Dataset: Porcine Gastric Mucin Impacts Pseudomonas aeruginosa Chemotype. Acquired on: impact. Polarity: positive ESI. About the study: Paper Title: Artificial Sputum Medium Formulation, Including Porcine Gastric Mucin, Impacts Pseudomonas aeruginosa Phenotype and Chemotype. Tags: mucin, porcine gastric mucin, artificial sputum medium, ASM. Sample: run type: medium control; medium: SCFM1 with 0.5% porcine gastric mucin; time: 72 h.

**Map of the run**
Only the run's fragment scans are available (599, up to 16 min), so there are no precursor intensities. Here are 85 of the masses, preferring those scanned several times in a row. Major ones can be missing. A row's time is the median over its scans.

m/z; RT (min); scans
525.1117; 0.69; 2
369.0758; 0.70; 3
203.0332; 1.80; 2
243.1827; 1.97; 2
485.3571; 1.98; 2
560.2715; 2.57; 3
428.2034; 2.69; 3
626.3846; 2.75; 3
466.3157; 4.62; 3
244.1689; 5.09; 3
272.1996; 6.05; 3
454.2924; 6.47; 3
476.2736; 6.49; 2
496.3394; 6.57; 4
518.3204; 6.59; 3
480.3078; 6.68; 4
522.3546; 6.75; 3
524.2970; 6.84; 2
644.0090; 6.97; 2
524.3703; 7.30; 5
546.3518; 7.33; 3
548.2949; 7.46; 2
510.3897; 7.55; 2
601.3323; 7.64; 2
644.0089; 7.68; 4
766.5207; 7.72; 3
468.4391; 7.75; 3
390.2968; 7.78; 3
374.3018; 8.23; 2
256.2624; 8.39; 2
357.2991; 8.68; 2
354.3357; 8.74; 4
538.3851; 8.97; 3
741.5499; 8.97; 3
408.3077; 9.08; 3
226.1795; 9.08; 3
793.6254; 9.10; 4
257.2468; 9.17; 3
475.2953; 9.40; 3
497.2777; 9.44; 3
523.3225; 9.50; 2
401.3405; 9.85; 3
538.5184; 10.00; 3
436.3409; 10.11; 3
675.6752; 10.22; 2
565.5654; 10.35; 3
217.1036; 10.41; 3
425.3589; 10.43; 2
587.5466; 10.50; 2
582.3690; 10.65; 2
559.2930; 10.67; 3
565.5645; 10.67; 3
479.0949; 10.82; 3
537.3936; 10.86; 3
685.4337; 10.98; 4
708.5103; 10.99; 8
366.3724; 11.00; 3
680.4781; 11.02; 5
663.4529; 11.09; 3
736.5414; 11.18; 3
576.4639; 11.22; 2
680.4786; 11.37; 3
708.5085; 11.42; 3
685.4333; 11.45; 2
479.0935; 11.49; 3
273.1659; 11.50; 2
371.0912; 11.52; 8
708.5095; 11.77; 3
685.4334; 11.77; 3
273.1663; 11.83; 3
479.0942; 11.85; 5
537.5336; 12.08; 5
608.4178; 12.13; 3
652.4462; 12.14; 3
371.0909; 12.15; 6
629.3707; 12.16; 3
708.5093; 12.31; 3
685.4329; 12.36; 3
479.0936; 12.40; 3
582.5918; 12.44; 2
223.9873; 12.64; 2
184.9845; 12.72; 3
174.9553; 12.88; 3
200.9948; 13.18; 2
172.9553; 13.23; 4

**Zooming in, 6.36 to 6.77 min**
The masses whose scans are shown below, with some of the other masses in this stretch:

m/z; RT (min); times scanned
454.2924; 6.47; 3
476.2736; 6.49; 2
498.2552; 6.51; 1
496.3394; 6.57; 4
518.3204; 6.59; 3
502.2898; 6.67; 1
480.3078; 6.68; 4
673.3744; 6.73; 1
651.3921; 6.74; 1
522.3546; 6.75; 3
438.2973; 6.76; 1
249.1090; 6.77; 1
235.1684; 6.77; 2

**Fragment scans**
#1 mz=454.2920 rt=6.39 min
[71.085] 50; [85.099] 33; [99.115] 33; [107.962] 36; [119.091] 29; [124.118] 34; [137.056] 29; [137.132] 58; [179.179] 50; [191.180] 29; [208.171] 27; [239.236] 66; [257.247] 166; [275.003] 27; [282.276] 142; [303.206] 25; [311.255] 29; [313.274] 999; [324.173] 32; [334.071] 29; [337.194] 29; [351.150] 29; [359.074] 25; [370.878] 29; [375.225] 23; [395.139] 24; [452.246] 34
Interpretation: Level 3: LPE 16:0 | C21H44NO7P | [M+H]+.
Assigned peaks: 71.085: C5H11+ | 137.132: C10H17+ | 179.179: C13H23+ | 239.236: C16H31O+ | 257.247: C16H33O2+ (loss of C5H12NO5P) | 313.274: C19H37O3+ (loss of C2H8NO4P)

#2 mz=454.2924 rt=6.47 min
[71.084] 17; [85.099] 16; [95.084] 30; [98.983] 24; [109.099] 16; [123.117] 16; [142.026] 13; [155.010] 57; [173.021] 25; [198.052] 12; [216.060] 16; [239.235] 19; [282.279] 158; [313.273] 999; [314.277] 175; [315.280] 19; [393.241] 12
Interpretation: Fragments are those of a lysophosphatidylethanolamine. Mass fits LPE 16:0, C21H44NO7P, as [M+H]+.
Assigned peaks: 155.010: C3H8O5P+ | 282.279: C18H36NO+ (loss of C3H9O6P) | 313.273: C19H37O3+ (loss of C2H8NO4P)

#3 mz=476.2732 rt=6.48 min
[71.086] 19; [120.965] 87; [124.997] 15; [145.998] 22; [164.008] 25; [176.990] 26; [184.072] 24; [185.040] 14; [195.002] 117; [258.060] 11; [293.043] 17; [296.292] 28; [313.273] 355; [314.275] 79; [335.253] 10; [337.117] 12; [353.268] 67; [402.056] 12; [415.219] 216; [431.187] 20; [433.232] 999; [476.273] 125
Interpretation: Appears at about the same time as scan 1, and together they fit one molecule, C21H44NO7P, as [M+H]+ there and [M+Na]+ here. C21H44NO7P, seen as [M+Na]+: LPE 16:0.
Assigned peaks: 145.998: C2H6NNaO3P+ | 164.008: C2H8NNaO4P+ | 195.002: C3H9NaO6P+ | 313.273: C19H37O3+ (loss of C2H7NNaO4P) | 335.253: C19H36NaO3+ (loss of C2H8NO4P) | 415.219: C19H37NaO6P+ (loss of C2H7NO) | 433.232: C19H39NaO7P+ (loss of C2H5N) | 476.273: precursor

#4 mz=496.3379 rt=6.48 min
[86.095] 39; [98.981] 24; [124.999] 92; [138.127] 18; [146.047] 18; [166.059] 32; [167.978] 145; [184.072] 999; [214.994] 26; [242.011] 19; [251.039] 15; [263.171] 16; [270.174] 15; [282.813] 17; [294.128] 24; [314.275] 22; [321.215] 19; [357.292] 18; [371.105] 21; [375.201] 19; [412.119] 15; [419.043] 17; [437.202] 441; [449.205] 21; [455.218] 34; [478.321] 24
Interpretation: The ion is C24H51NO7P+. Likely class: Glycerophospholipids.
Assigned peaks: 124.999: C2H6O4P+ | 184.072: C5H15NO4P+

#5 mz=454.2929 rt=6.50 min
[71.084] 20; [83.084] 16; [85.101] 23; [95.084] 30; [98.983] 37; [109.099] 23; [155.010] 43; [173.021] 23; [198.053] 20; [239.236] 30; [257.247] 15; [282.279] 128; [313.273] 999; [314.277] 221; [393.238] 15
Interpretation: lysophosphatidylethanolamine; LPE 16:0; C21H44NO7P; [M+H]+.
Assigned peaks: 155.010: C3H8O5P+ | 282.279: C18H36NO+ (loss of C3H9O6P) | 313.273: C19H37O3+ (loss of C2H8NO4P)

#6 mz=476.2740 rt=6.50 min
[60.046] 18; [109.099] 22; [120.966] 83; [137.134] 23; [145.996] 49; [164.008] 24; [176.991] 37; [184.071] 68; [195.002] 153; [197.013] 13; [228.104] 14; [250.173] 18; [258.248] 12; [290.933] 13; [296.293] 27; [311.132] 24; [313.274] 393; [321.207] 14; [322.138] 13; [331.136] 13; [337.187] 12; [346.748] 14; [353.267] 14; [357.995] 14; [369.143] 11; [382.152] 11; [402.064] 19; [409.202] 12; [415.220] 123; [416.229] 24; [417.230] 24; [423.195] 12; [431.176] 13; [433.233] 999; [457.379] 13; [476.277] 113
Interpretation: Comes out with scan 1, and together they fit one molecule, C21H44NO7P, as [M+H]+ there and [M+Na]+ here. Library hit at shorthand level: LPE 16:0 | C21H44NO7P | [M+Na]+. Class: lysophosphatidylethanolamine.
Assigned peaks: 164.008: C2H8NNaO4P+ | 176.991: C3H7NaO5P+ | 195.002: C3H9NaO6P+ | 313.274: C19H37O3+ (loss of C2H7NNaO4P) | 415.220: C19H37NaO6P+ (loss of C2H7NO) | 433.233: C19H39NaO7P+ (loss of C2H5N) | 476.277: precursor

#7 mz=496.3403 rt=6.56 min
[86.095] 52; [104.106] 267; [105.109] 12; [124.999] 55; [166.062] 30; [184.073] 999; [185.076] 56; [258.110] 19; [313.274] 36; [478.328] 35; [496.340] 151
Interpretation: LPC 16:0, C24H50NO7P, [M+H]+; lysophosphatidylcholine by its class-specific fragments.
Assigned peaks: 86.095: C5H12N+ | 104.106: C5H14NO+ | 124.999: C2H6O4P+ | 184.073: C5H15NO4P+ | 496.340: precursor

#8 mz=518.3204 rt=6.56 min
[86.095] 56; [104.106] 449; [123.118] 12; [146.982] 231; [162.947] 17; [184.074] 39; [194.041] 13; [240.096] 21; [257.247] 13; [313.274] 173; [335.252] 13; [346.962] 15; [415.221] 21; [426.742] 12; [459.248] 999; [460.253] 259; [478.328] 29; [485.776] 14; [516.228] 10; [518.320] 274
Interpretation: Appears at about the same time as scan 7, and together they fit one molecule, C24H50NO7P, as [M+H]+ there and [M+Na]+ here. [M+Na]+ of LPC 16:0, C24H50NO7P; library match, given at the level the spectrum supports. Class: lysophosphatidylcholine.
Assigned peaks: 86.095: C5H12N+ | 104.106: C5H14NO+ | 146.982: C2H5NaO4P+ | 415.221: C19H37NaO6P+ (loss of C5H13NO) | 459.248: C21H41NaO7P+ (loss of C3H9N) | 518.320: precursor

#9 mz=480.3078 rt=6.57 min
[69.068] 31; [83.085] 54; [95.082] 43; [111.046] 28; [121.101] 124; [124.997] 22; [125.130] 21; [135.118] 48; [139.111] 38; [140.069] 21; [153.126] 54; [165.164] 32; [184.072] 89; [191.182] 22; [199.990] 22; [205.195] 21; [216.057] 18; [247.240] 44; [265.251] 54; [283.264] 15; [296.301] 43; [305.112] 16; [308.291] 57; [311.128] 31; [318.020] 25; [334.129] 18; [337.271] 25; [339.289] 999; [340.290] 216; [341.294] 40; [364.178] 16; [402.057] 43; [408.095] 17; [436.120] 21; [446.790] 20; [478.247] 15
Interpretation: The ion is C23H47NO7P+. Likely class: Glycerophospholipids.
Assigned peaks: 83.085: C6H11+ | 121.101: C9H13+ | 153.126: C10H17O+ | 184.072: C5H15NO4P+ | 247.240: C18H31+ | 265.251: C18H33O+ | 339.289: C21H39O3+ (loss of C2H8NO4P)

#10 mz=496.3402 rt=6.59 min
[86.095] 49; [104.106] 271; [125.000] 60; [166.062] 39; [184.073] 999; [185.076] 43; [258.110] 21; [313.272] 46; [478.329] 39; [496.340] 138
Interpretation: [M+H]+ of LPC 16:0, C24H50NO7P (rule-based lipid annotation).
Assigned peaks: 86.095: C5H12N+ | 104.106: C5H14NO+ | 125.000: C2H6O4P+ | 184.073: C5H15NO4P+ | 313.272: C19H37O3+ (loss of C5H14NO4P) | 496.340: precursor

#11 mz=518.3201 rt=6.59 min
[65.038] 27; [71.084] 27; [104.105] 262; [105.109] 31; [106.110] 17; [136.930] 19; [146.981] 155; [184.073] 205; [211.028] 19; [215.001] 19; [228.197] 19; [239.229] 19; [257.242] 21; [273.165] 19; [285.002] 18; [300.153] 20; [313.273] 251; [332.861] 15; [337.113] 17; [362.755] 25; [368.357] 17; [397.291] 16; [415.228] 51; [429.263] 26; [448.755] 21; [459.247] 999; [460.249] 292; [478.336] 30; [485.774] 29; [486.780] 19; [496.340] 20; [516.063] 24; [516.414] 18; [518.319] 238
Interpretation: Appears at about the same time as scan 7, and the two masses fit one molecule, C24H50NO7P, as [M+H]+ there and [M+Na]+ here. A weak lead: LPC 16:0, C24H50NO7P, [M+Na]+. A better scan would help confirm this.
Assigned peaks: 146.981: C2H5NaO4P+ | 313.273: C19H37O3+ | 459.247: C21H41NaO7P+ (loss of C3H9N) | 518.319: precursor

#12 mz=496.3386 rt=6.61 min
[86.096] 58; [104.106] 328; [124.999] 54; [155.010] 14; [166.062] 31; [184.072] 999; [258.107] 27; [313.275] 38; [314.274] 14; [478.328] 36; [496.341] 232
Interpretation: Fragments are those of a lysophosphatidylcholine. Mass fits LPC 16:0, C24H50NO7P, as [M+H]+. Branching and the place of the chain on the backbone are not determined.
Assigned peaks: 86.096: C5H12N+ | 104.106: C5H14NO+ | 124.999: C2H6O4P+ | 184.072: C5H15NO4P+ | 496.341: precursor

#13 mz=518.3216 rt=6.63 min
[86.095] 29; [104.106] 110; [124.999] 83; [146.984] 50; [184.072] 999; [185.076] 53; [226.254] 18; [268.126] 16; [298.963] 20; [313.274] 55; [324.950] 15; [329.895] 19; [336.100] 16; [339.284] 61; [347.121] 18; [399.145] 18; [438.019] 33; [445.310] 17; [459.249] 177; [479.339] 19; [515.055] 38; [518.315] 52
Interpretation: Appears at about the same time as scan 7, and together they fit one molecule, C24H50NO7P, as [M+H]+ there and [M+Na]+ here. The ion is then C24H50NNaO7P+.
Assigned peaks: 104.106: C5H14NO+ | 146.984: C4H4O4P+ | 339.284: C19H40NaO3+ (loss of C5H10NO4P) | 459.249: C21H41NaO7P+ (loss of C3H9N) | 518.315: precursor

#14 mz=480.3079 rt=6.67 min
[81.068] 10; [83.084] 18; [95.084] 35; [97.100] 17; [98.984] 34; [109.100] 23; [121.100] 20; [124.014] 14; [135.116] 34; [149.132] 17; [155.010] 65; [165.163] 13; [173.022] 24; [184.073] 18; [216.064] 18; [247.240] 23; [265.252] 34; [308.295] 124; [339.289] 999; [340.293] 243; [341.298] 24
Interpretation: Lipid: LPE 18:1 (C23H46NO7P, [M+H]+).
Assigned peaks: 155.010: C3H8O5P+ | 308.295: C20H38NO+ (loss of C3H9O6P) | 339.289: C21H39O3+ (loss of C2H8NO4P)

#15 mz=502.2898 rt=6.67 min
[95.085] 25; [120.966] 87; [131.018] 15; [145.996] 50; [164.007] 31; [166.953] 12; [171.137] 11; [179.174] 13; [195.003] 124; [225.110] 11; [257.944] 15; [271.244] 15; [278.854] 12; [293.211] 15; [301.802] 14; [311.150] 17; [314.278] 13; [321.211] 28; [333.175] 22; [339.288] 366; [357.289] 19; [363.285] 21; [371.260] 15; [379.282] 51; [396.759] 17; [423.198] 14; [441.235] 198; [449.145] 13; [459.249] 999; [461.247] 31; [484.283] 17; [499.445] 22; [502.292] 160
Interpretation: Appears at about the same time as scan 14, and the two masses fit one molecule, C23H46NO7P, as [M+H]+ there and [M+Na]+ here. LPE 18:1, C23H46NO7P, [M+Na]+ (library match). Class: lysophosphatidylethanolamine.
Assigned peaks: 145.996: C2H6NNaO3P+ | 164.007: C2H8NNaO4P+ | 195.003: C3H9NaO6P+ | 339.288: C21H39O3+ (loss of C2H7NNaO4P) | 379.282: C21H40NaO4+ (loss of C2H6NO3P) | 441.235: C21H39NaO6P+ (loss of C2H7NO) | 459.249: C21H41NaO7P+ (loss of C2H5N) | 502.292: precursor

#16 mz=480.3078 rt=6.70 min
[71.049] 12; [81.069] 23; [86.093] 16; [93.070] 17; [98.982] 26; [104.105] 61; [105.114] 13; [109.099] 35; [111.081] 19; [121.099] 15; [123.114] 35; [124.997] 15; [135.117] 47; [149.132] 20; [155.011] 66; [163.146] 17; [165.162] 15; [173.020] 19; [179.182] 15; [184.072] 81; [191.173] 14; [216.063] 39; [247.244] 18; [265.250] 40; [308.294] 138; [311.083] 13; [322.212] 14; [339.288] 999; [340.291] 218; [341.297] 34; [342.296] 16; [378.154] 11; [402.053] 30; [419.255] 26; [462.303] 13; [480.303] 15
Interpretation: The ion is C23H47NO7P+. Likely class: Glycerophospholipids.
Assigned peaks: 135.117: C10H15+ | 184.072: C5H15NO4P+ | 265.250: C18H33O+ | 308.294: C20H38NO+ (loss of C3H9O6P) | 339.288: C21H39O3+ (loss of C2H8NO4P) | 480.303: precursor

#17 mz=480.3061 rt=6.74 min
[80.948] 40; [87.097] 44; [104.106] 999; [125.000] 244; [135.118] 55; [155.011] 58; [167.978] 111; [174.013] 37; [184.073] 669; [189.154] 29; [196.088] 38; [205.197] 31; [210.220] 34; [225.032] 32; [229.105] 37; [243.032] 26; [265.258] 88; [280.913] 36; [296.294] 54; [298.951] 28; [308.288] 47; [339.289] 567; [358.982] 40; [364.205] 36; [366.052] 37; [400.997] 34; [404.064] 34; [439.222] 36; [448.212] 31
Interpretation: The ion is C23H47NO7P+. Likely class: Glycerophospholipids.
Assigned peaks: 104.106: C5H14NO+ | 125.000: C2H6O4P+ | 184.073: C5H15NO4P+ | 296.294: C19H38NO+ (loss of C4H9O6P) | 339.289: C21H39O3+ (loss of C2H8NO4P)

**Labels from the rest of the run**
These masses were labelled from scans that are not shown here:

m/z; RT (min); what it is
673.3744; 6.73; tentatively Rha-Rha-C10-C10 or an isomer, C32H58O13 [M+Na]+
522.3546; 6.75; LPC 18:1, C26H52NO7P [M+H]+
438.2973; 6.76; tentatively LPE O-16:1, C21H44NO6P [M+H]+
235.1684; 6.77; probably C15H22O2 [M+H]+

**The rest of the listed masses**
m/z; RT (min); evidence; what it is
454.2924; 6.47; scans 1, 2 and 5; LPE 16:0, C21H44NO7P [M+H]+
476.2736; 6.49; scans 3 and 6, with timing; probably [M+Na]+ of the molecule that gives 454.2924 (LPE 16:0)
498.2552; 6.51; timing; probably [M+2Na-H]+ of the molecule that gives 454.2924 (LPE 16:0)
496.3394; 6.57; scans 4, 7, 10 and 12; LPC 16:0, C24H50NO7P [M+H]+
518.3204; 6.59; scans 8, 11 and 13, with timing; probably [M+Na]+ of the molecule that gives 496.3394 (LPC 16:0)
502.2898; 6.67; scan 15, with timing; probably [M+Na]+ of the molecule that gives 480.3078 (LPE 18:1)
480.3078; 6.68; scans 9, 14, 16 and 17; LPE 18:1, C23H46NO7P [M+H]+
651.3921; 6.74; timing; probably [M+H]+ of the molecule that gives 673.3744 (tentatively Rha-Rha-C10-C10 or an isomer)
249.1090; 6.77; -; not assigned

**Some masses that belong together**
- At 6.47 min, 3 masses probably come from one molecule, LPE 16:0 (C21H44NO7P): 454.2924 [M+H]+, 476.2736 [M+Na]+ and 498.2552 [M+2Na-H]+.
- At 6.57 min, 2 masses probably come from one molecule, LPC 16:0 (C24H50NO7P): 496.3394 [M+H]+ and 518.3204 [M+Na]+.
- At 6.68 min, 2 masses probably come from one molecule, LPE 18:1 (C23H46NO7P): 480.3078 [M+H]+ and 502.2898 [M+Na]+.
- At 6.73 min, 2 masses probably come from one molecule, tentatively Rha-Rha-C10-C10 or an isomer (C32H58O13): 673.3744 [M+Na]+ and 651.3921 [M+H]+.